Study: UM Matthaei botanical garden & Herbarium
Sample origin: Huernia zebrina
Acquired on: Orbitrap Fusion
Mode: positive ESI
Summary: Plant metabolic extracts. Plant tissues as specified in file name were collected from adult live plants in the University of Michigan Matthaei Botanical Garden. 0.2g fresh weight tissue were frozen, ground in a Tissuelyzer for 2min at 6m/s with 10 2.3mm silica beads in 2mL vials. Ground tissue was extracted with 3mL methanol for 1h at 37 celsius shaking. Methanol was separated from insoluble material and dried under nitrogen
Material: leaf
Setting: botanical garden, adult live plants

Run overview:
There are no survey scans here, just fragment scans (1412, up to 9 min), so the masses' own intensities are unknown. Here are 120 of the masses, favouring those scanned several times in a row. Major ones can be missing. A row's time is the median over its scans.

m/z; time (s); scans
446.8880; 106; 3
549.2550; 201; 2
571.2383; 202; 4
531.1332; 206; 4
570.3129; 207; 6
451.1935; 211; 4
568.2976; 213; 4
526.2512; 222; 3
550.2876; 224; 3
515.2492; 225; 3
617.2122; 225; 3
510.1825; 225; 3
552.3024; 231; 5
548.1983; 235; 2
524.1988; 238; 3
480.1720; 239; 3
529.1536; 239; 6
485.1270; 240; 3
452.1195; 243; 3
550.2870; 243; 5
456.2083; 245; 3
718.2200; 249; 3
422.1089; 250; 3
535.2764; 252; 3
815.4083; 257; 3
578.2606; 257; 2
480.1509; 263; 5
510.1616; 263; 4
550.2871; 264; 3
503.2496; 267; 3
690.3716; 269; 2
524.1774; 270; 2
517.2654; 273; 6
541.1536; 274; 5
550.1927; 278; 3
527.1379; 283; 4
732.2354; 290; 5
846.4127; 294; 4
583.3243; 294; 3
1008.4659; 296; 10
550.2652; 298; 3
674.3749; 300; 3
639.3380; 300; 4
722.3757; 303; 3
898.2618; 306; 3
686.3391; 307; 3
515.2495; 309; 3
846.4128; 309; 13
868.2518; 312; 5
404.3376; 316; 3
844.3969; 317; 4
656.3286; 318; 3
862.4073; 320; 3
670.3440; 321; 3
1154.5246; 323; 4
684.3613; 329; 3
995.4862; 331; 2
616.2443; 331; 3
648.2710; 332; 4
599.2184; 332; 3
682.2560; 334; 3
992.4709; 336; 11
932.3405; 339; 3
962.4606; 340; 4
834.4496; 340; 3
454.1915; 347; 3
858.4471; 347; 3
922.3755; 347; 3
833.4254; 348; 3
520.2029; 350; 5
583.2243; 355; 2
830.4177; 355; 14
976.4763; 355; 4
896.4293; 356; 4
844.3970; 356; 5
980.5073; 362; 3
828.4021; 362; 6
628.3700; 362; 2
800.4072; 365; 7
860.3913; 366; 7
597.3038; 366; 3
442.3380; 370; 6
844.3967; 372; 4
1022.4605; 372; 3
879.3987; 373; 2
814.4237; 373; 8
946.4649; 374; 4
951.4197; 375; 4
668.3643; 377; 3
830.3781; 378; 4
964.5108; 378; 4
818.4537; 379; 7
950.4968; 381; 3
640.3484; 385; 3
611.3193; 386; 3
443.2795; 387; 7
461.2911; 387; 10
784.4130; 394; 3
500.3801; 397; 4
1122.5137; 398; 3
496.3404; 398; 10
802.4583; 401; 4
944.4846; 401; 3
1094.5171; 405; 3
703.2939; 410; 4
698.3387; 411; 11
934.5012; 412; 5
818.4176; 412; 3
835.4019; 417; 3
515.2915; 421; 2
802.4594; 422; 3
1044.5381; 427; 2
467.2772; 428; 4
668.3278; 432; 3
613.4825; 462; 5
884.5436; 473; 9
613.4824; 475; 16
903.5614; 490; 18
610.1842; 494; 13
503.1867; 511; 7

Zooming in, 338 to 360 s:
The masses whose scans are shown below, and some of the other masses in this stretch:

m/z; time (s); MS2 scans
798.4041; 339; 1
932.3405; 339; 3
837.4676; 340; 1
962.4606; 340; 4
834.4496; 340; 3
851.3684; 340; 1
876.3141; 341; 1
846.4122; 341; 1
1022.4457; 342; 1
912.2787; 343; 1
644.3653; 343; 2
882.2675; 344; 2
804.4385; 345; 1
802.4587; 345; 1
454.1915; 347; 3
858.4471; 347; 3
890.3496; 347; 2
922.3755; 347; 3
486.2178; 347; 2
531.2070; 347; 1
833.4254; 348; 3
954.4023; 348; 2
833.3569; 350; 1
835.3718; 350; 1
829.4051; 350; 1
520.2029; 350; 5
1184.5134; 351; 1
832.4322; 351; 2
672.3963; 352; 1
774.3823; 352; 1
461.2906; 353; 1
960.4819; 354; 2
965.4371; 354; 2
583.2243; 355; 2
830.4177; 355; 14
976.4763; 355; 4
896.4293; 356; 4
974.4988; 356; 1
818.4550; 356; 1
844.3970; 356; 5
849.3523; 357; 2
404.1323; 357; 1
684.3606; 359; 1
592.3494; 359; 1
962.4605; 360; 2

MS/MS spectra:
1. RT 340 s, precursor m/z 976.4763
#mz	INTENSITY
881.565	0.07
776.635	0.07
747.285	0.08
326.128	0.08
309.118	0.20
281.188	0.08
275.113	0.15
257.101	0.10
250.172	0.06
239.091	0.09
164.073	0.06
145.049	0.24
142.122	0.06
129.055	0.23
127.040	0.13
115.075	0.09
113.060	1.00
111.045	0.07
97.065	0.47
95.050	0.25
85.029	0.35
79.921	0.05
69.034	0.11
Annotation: Tentative composition C46H74NO21+. Confidence 0.81.
Assigned peaks:
- m/z 309.118 C12H21O9+
- m/z 275.113 C12H19O7+
- m/z 257.101 C12H17O6+
- m/z 239.091 C12H15O5+
- m/z 129.055 C6H9O3+
- m/z 115.075 C6H11O2+
- m/z 113.060 C6H9O2+
- m/z 111.045 C6H7O2+
- m/z 97.065 C6H9O+
- m/z 95.050 C6H7O+
- m/z 85.029 C4H5O2+
- m/z 69.034 C4H5O+

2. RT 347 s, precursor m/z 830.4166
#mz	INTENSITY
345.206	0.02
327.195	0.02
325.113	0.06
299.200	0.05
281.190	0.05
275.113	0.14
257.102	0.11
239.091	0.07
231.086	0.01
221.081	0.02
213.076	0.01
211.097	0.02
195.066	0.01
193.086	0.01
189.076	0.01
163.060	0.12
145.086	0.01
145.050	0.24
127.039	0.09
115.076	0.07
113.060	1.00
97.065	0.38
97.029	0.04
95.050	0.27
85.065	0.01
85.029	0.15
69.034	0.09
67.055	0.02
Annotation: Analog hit: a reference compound | COC1CC(OC2CCC3(C)C(=CCC4C3CCC3(C)C(C5=CC(=O)OC5)CCC43O)C2)OC(C)C1OC1OC(COC2OC(CO)C(O)C(O)C2O)C(O)C(O)C1O | [M+NH4]+ | delta -28.0313 | -C2H4. Likely C40H60O17, observed as [M+NH4]+. Treat the relationship as a lead only.
Assigned peaks:
- m/z 345.206 C21H29O4+
- m/z 327.195 C21H27O3+
- m/z 325.113 C12H21O10+
- m/z 275.113 C12H19O7+
- m/z 257.102 C12H17O6+
- m/z 239.091 C12H15O5+
- m/z 231.086 C10H15O6+
- m/z 189.076 C8H13O5+
- m/z 163.060 C6H11O5+
- m/z 145.086 C7H13O3+
- m/z 113.060 C6H9O2+
- m/z 97.065 C6H9O+
- m/z 97.029 C5H5O2+
- m/z 95.050 C6H7O+
- m/z 85.029 C4H5O2+
- m/z 69.034 C4H5O+
- m/z 67.055 C5H7+

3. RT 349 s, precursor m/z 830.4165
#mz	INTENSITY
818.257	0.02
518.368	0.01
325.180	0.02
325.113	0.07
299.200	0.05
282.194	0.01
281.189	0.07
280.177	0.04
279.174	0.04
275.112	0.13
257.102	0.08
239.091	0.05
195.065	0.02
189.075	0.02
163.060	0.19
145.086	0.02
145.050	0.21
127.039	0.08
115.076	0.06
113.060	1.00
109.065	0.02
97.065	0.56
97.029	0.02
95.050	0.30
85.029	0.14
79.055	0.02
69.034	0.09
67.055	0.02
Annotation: Ion C40H64NO17+, likely [M+NH4]+ of C40H60O17; structure open. Confidence 0.99. Likely class: Steroids and steroid derivatives.
Assigned peaks:
- m/z 325.113 C12H21O10+
- m/z 299.200 C20H27O2+
- m/z 281.189 C20H25O+
- m/z 275.112 C12H19O7+
- m/z 257.102 C12H17O6+
- m/z 239.091 C12H15O5+
- m/z 163.060 C6H11O5+
- m/z 115.076 C6H11O2+
- m/z 113.060 C6H9O2+
- m/z 97.065 C6H9O+
- m/z 95.050 C6H7O+
- m/z 85.029 C4H5O2+
- m/z 69.034 C4H5O+

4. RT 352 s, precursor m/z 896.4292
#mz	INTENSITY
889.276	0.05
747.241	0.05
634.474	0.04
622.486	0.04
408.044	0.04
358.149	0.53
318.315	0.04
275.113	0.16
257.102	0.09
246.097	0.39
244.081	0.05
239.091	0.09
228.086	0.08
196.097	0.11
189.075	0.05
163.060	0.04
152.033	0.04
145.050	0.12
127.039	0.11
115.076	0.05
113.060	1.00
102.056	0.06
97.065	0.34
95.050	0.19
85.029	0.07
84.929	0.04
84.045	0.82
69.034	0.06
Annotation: Fragments with one fitting formula: 115.076 C6H11O2+, 113.060 C6H9O2+, 102.056 C4H8NO2+, 97.065 C6H9O+, 95.050 C6H7O+, 85.029 C4H5O2+, 84.045 C4H6NO+, 69.034 C4H5O+.

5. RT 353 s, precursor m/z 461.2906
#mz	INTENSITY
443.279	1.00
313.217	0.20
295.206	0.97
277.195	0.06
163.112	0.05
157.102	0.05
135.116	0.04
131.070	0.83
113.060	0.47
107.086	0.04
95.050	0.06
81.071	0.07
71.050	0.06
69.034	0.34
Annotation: Composition C27H41O6+; not identified further. Confidence 0.97. Likely class: Steroids and steroid derivatives.
Assigned peaks:
- m/z 443.279 C27H39O5+ (H2O lost)
- m/z 313.217 C21H29O2+
- m/z 295.206 C21H27O+
- m/z 163.112 C11H15O+
- m/z 157.102 C12H13+
- m/z 135.116 C10H15+
- m/z 131.070 C6H11O3+
- m/z 113.060 C6H9O2+
- m/z 107.086 C8H11+
- m/z 95.050 C6H7O+
- m/z 81.071 C6H9+
- m/z 71.050 C4H7O+
- m/z 69.034 C4H5O+

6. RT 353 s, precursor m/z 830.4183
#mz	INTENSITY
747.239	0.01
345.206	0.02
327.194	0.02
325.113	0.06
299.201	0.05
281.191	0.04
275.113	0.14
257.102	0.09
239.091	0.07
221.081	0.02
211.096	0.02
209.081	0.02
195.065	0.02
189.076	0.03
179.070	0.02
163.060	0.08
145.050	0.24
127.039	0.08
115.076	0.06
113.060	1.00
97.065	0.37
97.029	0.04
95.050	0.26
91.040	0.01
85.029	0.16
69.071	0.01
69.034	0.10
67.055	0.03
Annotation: Level 3: related to the [M+NH4]+ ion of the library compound, COC1CC(OC2CCC3(C)C(=CCC4C3CCC3(C)C(C5=CC(=O)OC5)CCC43O)C2)OC(C)C1OC1OC(COC2OC(CO)C(O)C(O)C2O)C(O)C(O)C1O, with -C2H4 (-28.0313 Da). So [M+NH4]+ of C40H60O17. The link is tentative.
Assigned peaks:
- m/z 345.206 C21H29O4+
- m/z 327.194 C21H27O3+
- m/z 325.113 C12H21O10+
- m/z 275.113 C12H19O7+
- m/z 257.102 C12H17O6+
- m/z 239.091 C12H15O5+
- m/z 189.076 C8H13O5+
- m/z 163.060 C6H11O5+
- m/z 113.060 C6H9O2+
- m/z 97.065 C6H9O+
- m/z 97.029 C5H5O2+
- m/z 95.050 C6H7O+
- m/z 85.029 C4H5O2+
- m/z 69.034 C4H5O+
- m/z 67.055 C5H7+

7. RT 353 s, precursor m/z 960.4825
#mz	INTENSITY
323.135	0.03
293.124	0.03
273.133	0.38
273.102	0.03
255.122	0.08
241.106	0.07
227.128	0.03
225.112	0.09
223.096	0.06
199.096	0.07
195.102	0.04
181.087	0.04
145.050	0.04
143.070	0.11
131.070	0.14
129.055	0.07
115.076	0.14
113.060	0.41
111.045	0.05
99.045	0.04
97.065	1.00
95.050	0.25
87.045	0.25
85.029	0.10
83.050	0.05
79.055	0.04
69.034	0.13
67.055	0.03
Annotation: Ion C46H74NO20+, likely [M+NH4]+ of C46H70O20; structure open. Confidence 0.99.
Assigned peaks:
- m/z 273.133 C13H21O6+
- m/z 255.122 C13H19O5+
- m/z 241.106 C12H17O5+
- m/z 225.112 C12H17O4+
- m/z 223.096 C12H15O4+
- m/z 199.096 C10H15O4+
- m/z 181.087 C10H13O3+
- m/z 143.070 C7H11O3+
- m/z 131.070 C6H11O3+
- m/z 129.055 C6H9O3+
- m/z 115.076 C6H11O2+
- m/z 113.060 C6H9O2+
- m/z 111.045 C6H7O2+
- m/z 97.065 C6H9O+
- m/z 95.050 C6H7O+
- m/z 87.045 C4H7O2+
- m/z 85.029 C4H5O2+
- m/z 83.050 C5H7O+
- m/z 79.055 C6H7+
- m/z 69.034 C4H5O+

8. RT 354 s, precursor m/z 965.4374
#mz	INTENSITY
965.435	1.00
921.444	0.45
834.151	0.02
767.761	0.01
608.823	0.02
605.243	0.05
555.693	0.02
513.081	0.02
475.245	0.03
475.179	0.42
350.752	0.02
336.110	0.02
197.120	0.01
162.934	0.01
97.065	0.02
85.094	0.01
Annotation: Elutes with scan 7, and the two masses fit one molecule, C46H70O20, as [M+NH4]+ there and [M+Na]+ here. So this ion is probably C46H70NaO20+.
Assigned peaks:
- m/z 965.435 C46H70NaO20+ (precursor)
- m/z 921.444 C45H70NaO18+ (CO2 lost)
- m/z 97.065 C6H9O+

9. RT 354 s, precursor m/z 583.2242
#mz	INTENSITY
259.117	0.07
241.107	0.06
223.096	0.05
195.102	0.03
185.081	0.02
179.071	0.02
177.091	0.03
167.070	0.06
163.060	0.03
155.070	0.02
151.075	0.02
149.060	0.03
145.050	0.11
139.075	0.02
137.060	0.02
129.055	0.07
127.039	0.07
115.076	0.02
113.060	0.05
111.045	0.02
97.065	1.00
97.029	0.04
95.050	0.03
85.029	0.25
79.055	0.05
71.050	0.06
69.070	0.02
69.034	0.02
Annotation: Candidate ion formulas, none certain: C24H39O16+, score 0.89. If right, neutral C24H38O16, [M+H]+. Assuming C24H39O16+: assigned ions: 259.117 C12H19O6+, 241.107 C12H17O5+, 223.096 C12H15O4+, 167.070 C9H11O3+, 129.055 C6H9O3+, 113.060 C6H9O2+, 97.065 C6H9O+, 97.029 C5H5O2+, 85.029 C4H5O2+, 79.055 C6H7+, 71.050 C4H7O+.

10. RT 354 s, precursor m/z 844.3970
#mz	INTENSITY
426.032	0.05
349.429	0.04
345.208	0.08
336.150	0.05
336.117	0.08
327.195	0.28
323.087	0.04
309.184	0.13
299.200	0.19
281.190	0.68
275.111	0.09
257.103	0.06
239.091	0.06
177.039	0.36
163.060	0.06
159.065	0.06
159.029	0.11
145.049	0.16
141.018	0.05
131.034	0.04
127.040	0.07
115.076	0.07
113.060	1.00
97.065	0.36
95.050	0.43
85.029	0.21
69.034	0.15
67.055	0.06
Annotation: Ion C40H62NO18+, likely [M+NH4]+ of C40H58O18; structure open. Confidence 0.93.
Assigned peaks:
- m/z 426.032 C16H12NO13+
- m/z 327.195 C21H27O3+
- m/z 309.184 C21H25O2+
- m/z 299.200 C20H27O2+
- m/z 281.190 C20H25O+
- m/z 275.111 C12H19O7+
- m/z 257.103 C12H17O6+
- m/z 239.091 C12H15O5+
- m/z 177.039 C6H9O6+
- m/z 163.060 C6H11O5+
- m/z 159.065 C7H11O4+
- m/z 159.029 C6H7O5+
- m/z 141.018 C6H5O4+
- m/z 131.034 C5H7O4+
- m/z 115.076 C6H11O2+
- m/z 113.060 C6H9O2+
- m/z 97.065 C6H9O+
- m/z 95.050 C6H7O+
- m/z 85.029 C4H5O2+
- m/z 69.034 C4H5O+
- m/z 67.055 C5H7+

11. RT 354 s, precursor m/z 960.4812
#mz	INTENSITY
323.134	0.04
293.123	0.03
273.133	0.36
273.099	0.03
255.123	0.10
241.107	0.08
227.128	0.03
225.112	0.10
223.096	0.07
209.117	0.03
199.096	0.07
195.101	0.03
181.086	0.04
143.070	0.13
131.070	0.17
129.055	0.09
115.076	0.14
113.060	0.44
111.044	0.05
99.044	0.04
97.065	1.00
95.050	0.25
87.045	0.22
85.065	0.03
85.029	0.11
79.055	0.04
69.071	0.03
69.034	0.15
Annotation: Ion C46H74NO20+, likely [M+NH4]+ of C46H70O20; structure open. Confidence 0.99.
Assigned peaks:
- m/z 323.134 C13H23O9+
- m/z 273.133 C13H21O6+
- m/z 255.123 C13H19O5+
- m/z 241.107 C12H17O5+
- m/z 225.112 C12H17O4+
- m/z 223.096 C12H15O4+
- m/z 199.096 C10H15O4+
- m/z 181.086 C10H13O3+
- m/z 143.070 C7H11O3+
- m/z 131.070 C6H11O3+
- m/z 129.055 C6H9O3+
- m/z 115.076 C6H11O2+
- m/z 113.060 C6H9O2+
- m/z 111.044 C6H7O2+
- m/z 97.065 C6H9O+
- m/z 95.050 C6H7O+
- m/z 87.045 C4H7O2+
- m/z 85.029 C4H5O2+
- m/z 69.034 C4H5O+

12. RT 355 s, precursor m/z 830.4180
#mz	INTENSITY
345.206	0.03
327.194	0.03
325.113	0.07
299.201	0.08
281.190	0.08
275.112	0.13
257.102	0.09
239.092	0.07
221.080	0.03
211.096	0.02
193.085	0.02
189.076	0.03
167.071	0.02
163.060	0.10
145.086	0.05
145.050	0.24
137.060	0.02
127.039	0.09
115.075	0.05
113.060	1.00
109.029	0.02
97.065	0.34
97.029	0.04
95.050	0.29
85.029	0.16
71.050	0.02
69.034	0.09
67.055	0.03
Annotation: Level 3: related to the [M+NH4]+ ion of a known compound, COC1CC(OC2CCC3(C)C(=CCC4C3CCC3(C)C(C5=CC(=O)OC5)CCC43O)C2)OC(C)C1OC1OC(COC2OC(CO)C(O)C(O)C2O)C(O)C(O)C1O, with -C2H4 (-28.0313 Da). Likely C40H60O17, observed as [M+NH4]+. The link is tentative.
Assigned peaks:
- m/z 345.206 C21H29O4+
- m/z 327.194 C21H27O3+
- m/z 325.113 C12H21O10+
- m/z 275.112 C12H19O7+
- m/z 257.102 C12H17O6+
- m/z 239.092 C12H15O5+
- m/z 189.076 C8H13O5+
- m/z 163.060 C6H11O5+
- m/z 145.086 C7H13O3+
- m/z 113.060 C6H9O2+
- m/z 109.029 C6H5O2+
- m/z 97.065 C6H9O+
- m/z 97.029 C5H5O2+
- m/z 95.050 C6H7O+
- m/z 85.029 C4H5O2+
- m/z 71.050 C4H7O+
- m/z 69.034 C4H5O+
- m/z 67.055 C5H7+

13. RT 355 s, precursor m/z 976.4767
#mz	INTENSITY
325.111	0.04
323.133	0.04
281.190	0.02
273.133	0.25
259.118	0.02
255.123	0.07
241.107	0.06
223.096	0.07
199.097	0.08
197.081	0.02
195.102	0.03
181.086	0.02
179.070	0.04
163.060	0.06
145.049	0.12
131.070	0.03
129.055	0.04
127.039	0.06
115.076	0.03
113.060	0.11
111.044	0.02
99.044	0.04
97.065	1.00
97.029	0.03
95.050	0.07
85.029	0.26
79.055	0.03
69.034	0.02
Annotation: Ion C46H74NO21+, likely [M+NH4]+ of C46H70O21; structure open. Confidence 0.96.
Assigned peaks:
- m/z 273.133 C13H21O6+
- m/z 255.123 C13H19O5+
- m/z 241.107 C12H17O5+
- m/z 223.096 C12H15O4+
- m/z 199.097 C10H15O4+
- m/z 163.060 C6H11O5+
- m/z 113.060 C6H9O2+
- m/z 97.065 C6H9O+
- m/z 95.050 C6H7O+
- m/z 85.029 C4H5O2+

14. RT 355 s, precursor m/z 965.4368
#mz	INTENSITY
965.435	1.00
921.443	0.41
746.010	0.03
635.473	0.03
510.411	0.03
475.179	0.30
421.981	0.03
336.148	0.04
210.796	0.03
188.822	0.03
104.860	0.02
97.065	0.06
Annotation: Comes out with scan 7, and together they fit one molecule, C46H70O20, as [M+NH4]+ there and [M+Na]+ here. So this ion is probably C46H70NaO20+.
Assigned peaks:
- m/z 965.435 C46H70NaO20+ (precursor)
- m/z 921.443 C45H70NaO18+ (CO2 lost)
- m/z 475.179 C19H32NaO12+
- m/z 97.065 C6H9O+

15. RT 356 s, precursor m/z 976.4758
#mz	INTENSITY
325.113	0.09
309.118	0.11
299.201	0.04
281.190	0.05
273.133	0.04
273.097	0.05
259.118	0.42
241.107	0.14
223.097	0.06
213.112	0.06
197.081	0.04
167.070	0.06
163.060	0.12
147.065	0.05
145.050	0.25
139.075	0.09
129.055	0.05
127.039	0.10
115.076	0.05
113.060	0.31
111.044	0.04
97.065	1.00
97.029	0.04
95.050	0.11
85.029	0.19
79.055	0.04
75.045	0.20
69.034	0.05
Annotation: Ion C46H74NO21+, likely [M+NH4]+ of C46H70O21; structure open. Confidence 0.98.
Assigned peaks:
- m/z 325.113 C12H21O10+
- m/z 309.118 C12H21O9+
- m/z 299.201 C20H27O2+
- m/z 281.190 C20H25O+
- m/z 273.133 C13H21O6+
- m/z 273.097 C12H17O7+
- m/z 259.118 C12H19O6+
- m/z 241.107 C12H17O5+
- m/z 223.097 C12H15O4+
- m/z 213.112 C11H17O4+
- m/z 167.070 C9H11O3+
- m/z 163.060 C6H11O5+
- m/z 147.065 C6H11O4+
- m/z 139.075 C8H11O2+
- m/z 129.055 C6H9O3+
- m/z 115.076 C6H11O2+
- m/z 113.060 C6H9O2+
- m/z 111.044 C6H7O2+
- m/z 97.065 C6H9O+
- m/z 97.029 C5H5O2+
- m/z 95.050 C6H7O+
- m/z 85.029 C4H5O2+
- m/z 79.055 C6H7+
- m/z 75.045 C3H7O2+
- m/z 69.034 C4H5O+

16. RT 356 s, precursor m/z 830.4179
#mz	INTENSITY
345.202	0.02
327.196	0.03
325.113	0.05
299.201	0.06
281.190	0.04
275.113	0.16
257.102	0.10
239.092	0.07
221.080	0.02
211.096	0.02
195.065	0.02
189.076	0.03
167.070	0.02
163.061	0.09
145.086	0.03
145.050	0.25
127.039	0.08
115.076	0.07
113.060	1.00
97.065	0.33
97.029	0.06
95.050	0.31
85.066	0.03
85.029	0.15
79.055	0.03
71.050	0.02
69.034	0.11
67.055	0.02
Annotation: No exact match. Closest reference: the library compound, COC1CC(OC2CCC3(C)C(=CCC4C3CCC3(C)C(C5=CC(=O)OC5)CCC43O)C2)OC(C)C1OC1OC(COC2OC(CO)C(O)C(O)C2O)C(O)C(O)C1O ([M+NH4]+ 858.4482), shifted by -28.0313 (-C2H4). Ion C40H64NO17+, neutral C40H60O17. The formula is firmer than the structure.
Assigned peaks:
- m/z 327.196 C21H27O3+
- m/z 325.113 C12H21O10+
- m/z 275.113 C12H19O7+
- m/z 257.102 C12H17O6+
- m/z 239.092 C12H15O5+
- m/z 189.076 C8H13O5+
- m/z 163.061 C6H11O5+
- m/z 145.086 C7H13O3+
- m/z 113.060 C6H9O2+
- m/z 97.065 C6H9O+
- m/z 97.029 C5H5O2+
- m/z 95.050 C6H7O+
- m/z 85.029 C4H5O2+
- m/z 71.050 C4H7O+
- m/z 69.034 C4H5O+
- m/z 67.055 C5H7+

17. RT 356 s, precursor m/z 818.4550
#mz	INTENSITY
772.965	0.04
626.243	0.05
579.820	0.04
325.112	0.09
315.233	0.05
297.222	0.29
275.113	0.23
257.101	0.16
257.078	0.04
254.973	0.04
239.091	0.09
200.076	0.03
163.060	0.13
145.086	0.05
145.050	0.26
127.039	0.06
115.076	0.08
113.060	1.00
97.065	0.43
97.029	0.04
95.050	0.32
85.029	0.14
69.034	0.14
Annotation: Ion C40H68NO16+, likely [M+NH4]+ of C40H64O16; structure open. Confidence 0.99. Likely class: Steroids and steroid derivatives.
Assigned peaks:
- m/z 325.112 C12H21O10+
- m/z 315.233 C21H31O2+
- m/z 297.222 C21H29O+
- m/z 275.113 C12H19O7+
- m/z 239.091 C12H15O5+
- m/z 163.060 C6H11O5+
- m/z 145.086 C7H13O3+
- m/z 115.076 C6H11O2+
- m/z 113.060 C6H9O2+
- m/z 97.065 C6H9O+
- m/z 97.029 C5H5O2+
- m/z 95.050 C6H7O+
- m/z 85.029 C4H5O2+
- m/z 69.034 C4H5O+

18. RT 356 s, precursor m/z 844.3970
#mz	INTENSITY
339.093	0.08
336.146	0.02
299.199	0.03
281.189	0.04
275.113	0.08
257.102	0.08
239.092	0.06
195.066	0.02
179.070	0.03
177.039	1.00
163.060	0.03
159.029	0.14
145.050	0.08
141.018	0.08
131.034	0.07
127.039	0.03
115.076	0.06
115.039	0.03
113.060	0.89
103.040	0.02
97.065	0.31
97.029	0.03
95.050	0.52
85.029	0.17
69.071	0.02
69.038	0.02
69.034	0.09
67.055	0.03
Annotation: Ion C40H62NO18+, likely [M+NH4]+ of C40H58O18; structure open. Confidence 0.97. Likely class: Steroids and steroid derivatives.
Assigned peaks:
- m/z 339.093 C12H19O11+
- m/z 275.113 C12H19O7+
- m/z 257.102 C12H17O6+
- m/z 239.092 C12H15O5+
- m/z 177.039 C6H9O6+
- m/z 159.029 C6H7O5+
- m/z 141.018 C6H5O4+
- m/z 131.034 C5H7O4+
- m/z 115.076 C6H11O2+
- m/z 113.060 C6H9O2+
- m/z 97.065 C6H9O+
- m/z 95.050 C6H7O+
- m/z 85.029 C4H5O2+
- m/z 69.034 C4H5O+

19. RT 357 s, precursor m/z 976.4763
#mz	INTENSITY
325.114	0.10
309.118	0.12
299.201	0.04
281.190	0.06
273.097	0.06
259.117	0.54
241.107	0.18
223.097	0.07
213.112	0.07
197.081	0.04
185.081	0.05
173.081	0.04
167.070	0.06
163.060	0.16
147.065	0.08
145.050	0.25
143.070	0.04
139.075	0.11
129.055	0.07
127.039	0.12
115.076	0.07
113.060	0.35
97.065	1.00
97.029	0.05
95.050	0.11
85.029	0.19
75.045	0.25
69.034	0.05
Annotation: Ion C46H74NO21+, likely [M+NH4]+ of C46H70O21; structure open. Confidence 0.98.
Assigned peaks:
- m/z 325.114 C12H21O10+
- m/z 309.118 C12H21O9+
- m/z 281.190 C20H25O+
- m/z 273.097 C12H17O7+
- m/z 259.117 C12H19O6+
- m/z 241.107 C12H17O5+
- m/z 223.097 C12H15O4+
- m/z 213.112 C11H17O4+
- m/z 197.081 C10H13O4+
- m/z 185.081 C9H13O4+
- m/z 167.070 C9H11O3+
- m/z 163.060 C6H11O5+
- m/z 147.065 C6H11O4+
- m/z 143.070 C7H11O3+
- m/z 139.075 C8H11O2+
- m/z 129.055 C6H9O3+
- m/z 115.076 C6H11O2+
- m/z 113.060 C6H9O2+
- m/z 97.065 C6H9O+
- m/z 97.029 C5H5O2+
- m/z 95.050 C6H7O+
- m/z 85.029 C4H5O2+
- m/z 75.045 C3H7O2+
- m/z 69.034 C4H5O+

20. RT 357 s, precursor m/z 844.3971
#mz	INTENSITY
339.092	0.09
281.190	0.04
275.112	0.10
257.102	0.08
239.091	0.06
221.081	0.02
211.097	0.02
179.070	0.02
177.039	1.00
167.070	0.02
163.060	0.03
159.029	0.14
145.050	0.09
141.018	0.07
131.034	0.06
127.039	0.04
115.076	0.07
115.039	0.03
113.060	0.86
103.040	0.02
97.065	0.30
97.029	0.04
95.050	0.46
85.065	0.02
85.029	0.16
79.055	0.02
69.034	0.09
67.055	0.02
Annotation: Ion C40H62NO18+, likely [M+NH4]+ of C40H58O18; structure open. Confidence 0.96. Likely class: Steroids and steroid derivatives.
Assigned peaks:
- m/z 339.092 C12H19O11+
- m/z 275.112 C12H19O7+
- m/z 257.102 C12H17O6+
- m/z 239.091 C12H15O5+
- m/z 177.039 C6H9O6+
- m/z 159.029 C6H7O5+
- m/z 141.018 C6H5O4+
- m/z 131.034 C5H7O4+
- m/z 115.076 C6H11O2+
- m/z 113.060 C6H9O2+
- m/z 97.065 C6H9O+
- m/z 95.050 C6H7O+
- m/z 85.029 C4H5O2+
- m/z 69.034 C4H5O+

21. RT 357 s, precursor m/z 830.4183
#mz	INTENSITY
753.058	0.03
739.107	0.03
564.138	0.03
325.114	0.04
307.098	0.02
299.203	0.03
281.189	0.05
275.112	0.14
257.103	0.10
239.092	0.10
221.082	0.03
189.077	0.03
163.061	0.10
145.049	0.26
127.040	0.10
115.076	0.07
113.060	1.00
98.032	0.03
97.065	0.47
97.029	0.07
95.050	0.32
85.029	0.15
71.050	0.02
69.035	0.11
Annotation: Ion C40H64NO17+, likely [M+NH4]+ of C40H60O17; structure open. Confidence 0.99. Likely class: Steroids and steroid derivatives.
Assigned peaks:
- m/z 281.189 C20H25O+
- m/z 275.112 C12H19O7+
- m/z 257.103 C12H17O6+
- m/z 239.092 C12H15O5+
- m/z 163.061 C6H11O5+
- m/z 115.076 C6H11O2+
- m/z 113.060 C6H9O2+
- m/z 97.065 C6H9O+
- m/z 97.029 C5H5O2+
- m/z 95.050 C6H7O+
- m/z 85.029 C4H5O2+
- m/z 69.035 C4H5O+

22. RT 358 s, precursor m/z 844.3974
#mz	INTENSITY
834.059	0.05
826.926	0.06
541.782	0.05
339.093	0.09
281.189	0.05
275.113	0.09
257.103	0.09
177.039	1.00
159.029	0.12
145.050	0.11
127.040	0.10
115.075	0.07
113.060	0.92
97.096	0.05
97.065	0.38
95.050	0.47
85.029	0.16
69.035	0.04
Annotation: Ion C40H62NO18+, likely [M+NH4]+ of C40H58O18; structure open. Confidence 0.95.
Assigned peaks:
- m/z 339.093 C12H19O11+
- m/z 281.189 C20H25O+
- m/z 275.113 C12H19O7+
- m/z 257.103 C12H17O6+
- m/z 177.039 C6H9O6+
- m/z 159.029 C6H7O5+
- m/z 115.075 C6H11O2+
- m/z 113.060 C6H9O2+
- m/z 97.065 C6H9O+
- m/z 95.050 C6H7O+
- m/z 85.029 C4H5O2+

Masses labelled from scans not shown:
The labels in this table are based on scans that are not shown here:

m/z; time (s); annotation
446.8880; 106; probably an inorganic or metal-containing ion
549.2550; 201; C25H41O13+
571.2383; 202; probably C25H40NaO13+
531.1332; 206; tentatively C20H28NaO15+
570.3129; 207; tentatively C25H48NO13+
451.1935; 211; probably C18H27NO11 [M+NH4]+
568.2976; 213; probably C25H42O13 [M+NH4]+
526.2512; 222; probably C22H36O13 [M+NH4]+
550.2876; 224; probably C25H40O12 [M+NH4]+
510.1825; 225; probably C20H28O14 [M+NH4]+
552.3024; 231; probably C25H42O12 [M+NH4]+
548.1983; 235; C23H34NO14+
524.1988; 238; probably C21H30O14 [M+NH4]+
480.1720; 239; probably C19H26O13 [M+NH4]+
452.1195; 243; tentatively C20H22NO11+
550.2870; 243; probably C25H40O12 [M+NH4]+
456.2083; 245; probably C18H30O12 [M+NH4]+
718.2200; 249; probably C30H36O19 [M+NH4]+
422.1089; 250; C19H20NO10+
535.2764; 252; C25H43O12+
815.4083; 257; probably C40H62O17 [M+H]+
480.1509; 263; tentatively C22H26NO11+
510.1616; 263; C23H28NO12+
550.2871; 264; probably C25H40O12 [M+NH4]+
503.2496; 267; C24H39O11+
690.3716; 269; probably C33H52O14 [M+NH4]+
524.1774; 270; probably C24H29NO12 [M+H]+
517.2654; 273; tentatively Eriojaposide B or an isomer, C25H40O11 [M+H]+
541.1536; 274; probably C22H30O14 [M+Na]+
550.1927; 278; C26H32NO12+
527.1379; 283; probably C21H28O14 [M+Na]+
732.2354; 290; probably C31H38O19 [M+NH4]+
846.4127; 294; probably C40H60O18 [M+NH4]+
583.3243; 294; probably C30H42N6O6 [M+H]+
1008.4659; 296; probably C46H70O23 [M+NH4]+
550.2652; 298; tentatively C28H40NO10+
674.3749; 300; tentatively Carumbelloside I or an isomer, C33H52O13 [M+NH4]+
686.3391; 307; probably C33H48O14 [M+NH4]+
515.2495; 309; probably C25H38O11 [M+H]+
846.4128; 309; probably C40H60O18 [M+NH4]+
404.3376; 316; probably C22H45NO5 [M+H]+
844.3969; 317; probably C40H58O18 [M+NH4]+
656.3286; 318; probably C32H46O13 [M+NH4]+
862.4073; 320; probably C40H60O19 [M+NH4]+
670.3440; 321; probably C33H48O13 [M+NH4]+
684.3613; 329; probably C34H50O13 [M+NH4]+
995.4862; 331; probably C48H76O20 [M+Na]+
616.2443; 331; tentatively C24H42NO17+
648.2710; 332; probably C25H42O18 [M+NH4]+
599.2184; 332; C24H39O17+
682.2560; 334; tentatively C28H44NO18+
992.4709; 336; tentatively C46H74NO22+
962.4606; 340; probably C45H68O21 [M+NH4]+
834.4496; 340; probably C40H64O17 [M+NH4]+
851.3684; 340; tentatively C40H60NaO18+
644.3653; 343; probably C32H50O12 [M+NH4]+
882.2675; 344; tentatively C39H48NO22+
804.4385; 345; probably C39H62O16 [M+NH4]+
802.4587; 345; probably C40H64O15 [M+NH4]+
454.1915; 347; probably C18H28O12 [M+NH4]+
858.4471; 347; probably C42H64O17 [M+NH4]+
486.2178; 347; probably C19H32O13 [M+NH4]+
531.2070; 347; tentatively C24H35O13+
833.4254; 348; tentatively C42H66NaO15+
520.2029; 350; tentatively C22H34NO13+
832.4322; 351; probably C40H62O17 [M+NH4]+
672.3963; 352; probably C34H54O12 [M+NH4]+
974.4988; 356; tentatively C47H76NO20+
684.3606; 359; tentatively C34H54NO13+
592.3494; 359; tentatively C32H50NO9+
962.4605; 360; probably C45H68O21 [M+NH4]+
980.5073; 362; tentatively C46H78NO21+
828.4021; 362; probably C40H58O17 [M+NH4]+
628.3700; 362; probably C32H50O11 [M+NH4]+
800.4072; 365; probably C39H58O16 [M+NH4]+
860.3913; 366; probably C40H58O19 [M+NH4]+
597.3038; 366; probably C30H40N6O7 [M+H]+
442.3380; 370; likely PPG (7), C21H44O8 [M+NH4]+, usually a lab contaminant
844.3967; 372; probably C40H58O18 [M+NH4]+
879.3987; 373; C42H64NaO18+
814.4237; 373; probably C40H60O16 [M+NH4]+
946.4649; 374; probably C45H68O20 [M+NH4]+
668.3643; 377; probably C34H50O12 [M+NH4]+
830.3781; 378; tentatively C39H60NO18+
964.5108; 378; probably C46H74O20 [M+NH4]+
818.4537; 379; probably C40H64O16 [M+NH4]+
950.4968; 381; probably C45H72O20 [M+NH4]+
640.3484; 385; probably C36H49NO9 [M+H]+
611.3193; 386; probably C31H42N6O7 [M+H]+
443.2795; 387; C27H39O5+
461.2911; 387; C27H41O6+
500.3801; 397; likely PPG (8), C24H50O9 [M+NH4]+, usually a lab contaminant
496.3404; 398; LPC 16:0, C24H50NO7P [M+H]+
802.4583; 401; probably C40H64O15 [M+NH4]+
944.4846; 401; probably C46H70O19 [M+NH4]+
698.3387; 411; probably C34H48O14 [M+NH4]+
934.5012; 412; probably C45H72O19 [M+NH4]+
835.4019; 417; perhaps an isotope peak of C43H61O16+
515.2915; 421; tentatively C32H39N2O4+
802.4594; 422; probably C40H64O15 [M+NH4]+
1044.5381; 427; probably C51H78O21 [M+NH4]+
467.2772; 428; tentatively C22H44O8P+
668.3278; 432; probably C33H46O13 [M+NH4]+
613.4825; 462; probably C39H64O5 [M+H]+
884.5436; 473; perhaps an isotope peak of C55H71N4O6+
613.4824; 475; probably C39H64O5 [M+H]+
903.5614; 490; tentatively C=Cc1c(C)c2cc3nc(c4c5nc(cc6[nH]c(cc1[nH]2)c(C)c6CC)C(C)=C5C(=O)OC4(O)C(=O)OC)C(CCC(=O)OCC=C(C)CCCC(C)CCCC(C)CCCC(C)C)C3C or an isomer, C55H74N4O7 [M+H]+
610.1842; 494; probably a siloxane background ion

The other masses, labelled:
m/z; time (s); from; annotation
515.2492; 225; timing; probably [M+H-H2O]+ of the molecule that gives 550.2876 (C25H40O12)
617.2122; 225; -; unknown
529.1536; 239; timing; probably [M+Na]+ of the molecule that gives 524.1988 (C21H30O14)
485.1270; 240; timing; probably [M+Na]+ of the molecule that gives 480.1720 (C19H26O13)
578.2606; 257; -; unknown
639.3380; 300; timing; probably [M+H-H2O]+ of the molecule that gives 674.3749 (tentatively Carumbelloside I or an isomer)
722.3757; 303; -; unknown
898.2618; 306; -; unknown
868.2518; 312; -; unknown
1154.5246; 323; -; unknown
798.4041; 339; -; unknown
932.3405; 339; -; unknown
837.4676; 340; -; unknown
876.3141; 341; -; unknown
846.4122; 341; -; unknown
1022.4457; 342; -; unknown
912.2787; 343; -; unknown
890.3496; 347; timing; probably [2M+NH4]+ of the molecule that gives 454.1915 (C18H28O12)
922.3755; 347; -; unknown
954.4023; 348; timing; probably [2M+NH4]+ of the molecule that gives 486.2178 (C19H32O13)
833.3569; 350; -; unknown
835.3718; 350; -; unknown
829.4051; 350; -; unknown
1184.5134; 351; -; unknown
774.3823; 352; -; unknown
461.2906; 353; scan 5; C27H41O6+
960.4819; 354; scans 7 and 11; probably C46H70O20 [M+NH4]+
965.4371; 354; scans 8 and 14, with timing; probably [M+Na]+ of the molecule that gives 960.4819 (C46H70O20)
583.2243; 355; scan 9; unknown
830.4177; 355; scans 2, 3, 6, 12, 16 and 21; probably C40H60O17 [M+NH4]+
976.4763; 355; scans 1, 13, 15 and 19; probably C46H70O21 [M+NH4]+
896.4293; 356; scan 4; unknown
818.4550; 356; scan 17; probably C40H64O16 [M+NH4]+
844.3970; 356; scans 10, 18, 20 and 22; probably C40H58O18 [M+NH4]+
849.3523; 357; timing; probably [M+Na]+ of the molecule that gives 844.3970 (C40H58O18)
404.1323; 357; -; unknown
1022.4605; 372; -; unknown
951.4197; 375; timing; probably [M+Na]+ of the molecule that gives 946.4649 (C45H68O20)
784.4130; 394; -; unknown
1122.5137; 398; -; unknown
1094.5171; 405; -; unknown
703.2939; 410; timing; probably [M+Na]+ of the molecule that gives 698.3387 (C34H48O14)
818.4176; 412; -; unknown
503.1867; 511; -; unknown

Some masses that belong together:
- At 224 s, 2 masses probably come from one molecule, C25H40O12: 550.2876 [M+NH4]+ and 515.2492 [M+H-H2O]+.
- At 238 s, 2 masses probably come from one molecule, C21H30O14: 524.1988 [M+NH4]+ and 529.1536 [M+Na]+.
- At 239 s, 2 masses probably come from one molecule, C19H26O13: 480.1720 [M+NH4]+ and 485.1270 [M+Na]+.
- At 300 s, 2 masses probably come from one molecule, tentatively Carumbelloside I or an isomer (C33H52O13): 674.3749 [M+NH4]+ and 639.3380 [M+H-H2O]+.
- At 347 s, 2 masses probably come from one molecule, C18H28O12: 454.1915 [M+NH4]+ and 890.3496 [2M+NH4]+.
- At 347 s, 2 masses probably come from one molecule, C19H32O13: 486.2178 [M+NH4]+ and 954.4023 [2M+NH4]+.
- At 354 s, 2 masses probably come from one molecule, C46H70O20: 960.4819 [M+NH4]+ and 965.4371 [M+Na]+.
- At 356 s, 2 masses probably come from one molecule, C40H58O18: 844.3970 [M+NH4]+ and 849.3523 [M+Na]+.
- At 374 s, 2 masses probably come from one molecule, C45H68O20: 946.4649 [M+NH4]+ and 951.4197 [M+Na]+.
- At 411 s, 2 masses probably come from one molecule, C34H48O14: 698.3387 [M+NH4]+ and 703.2939 [M+Na]+.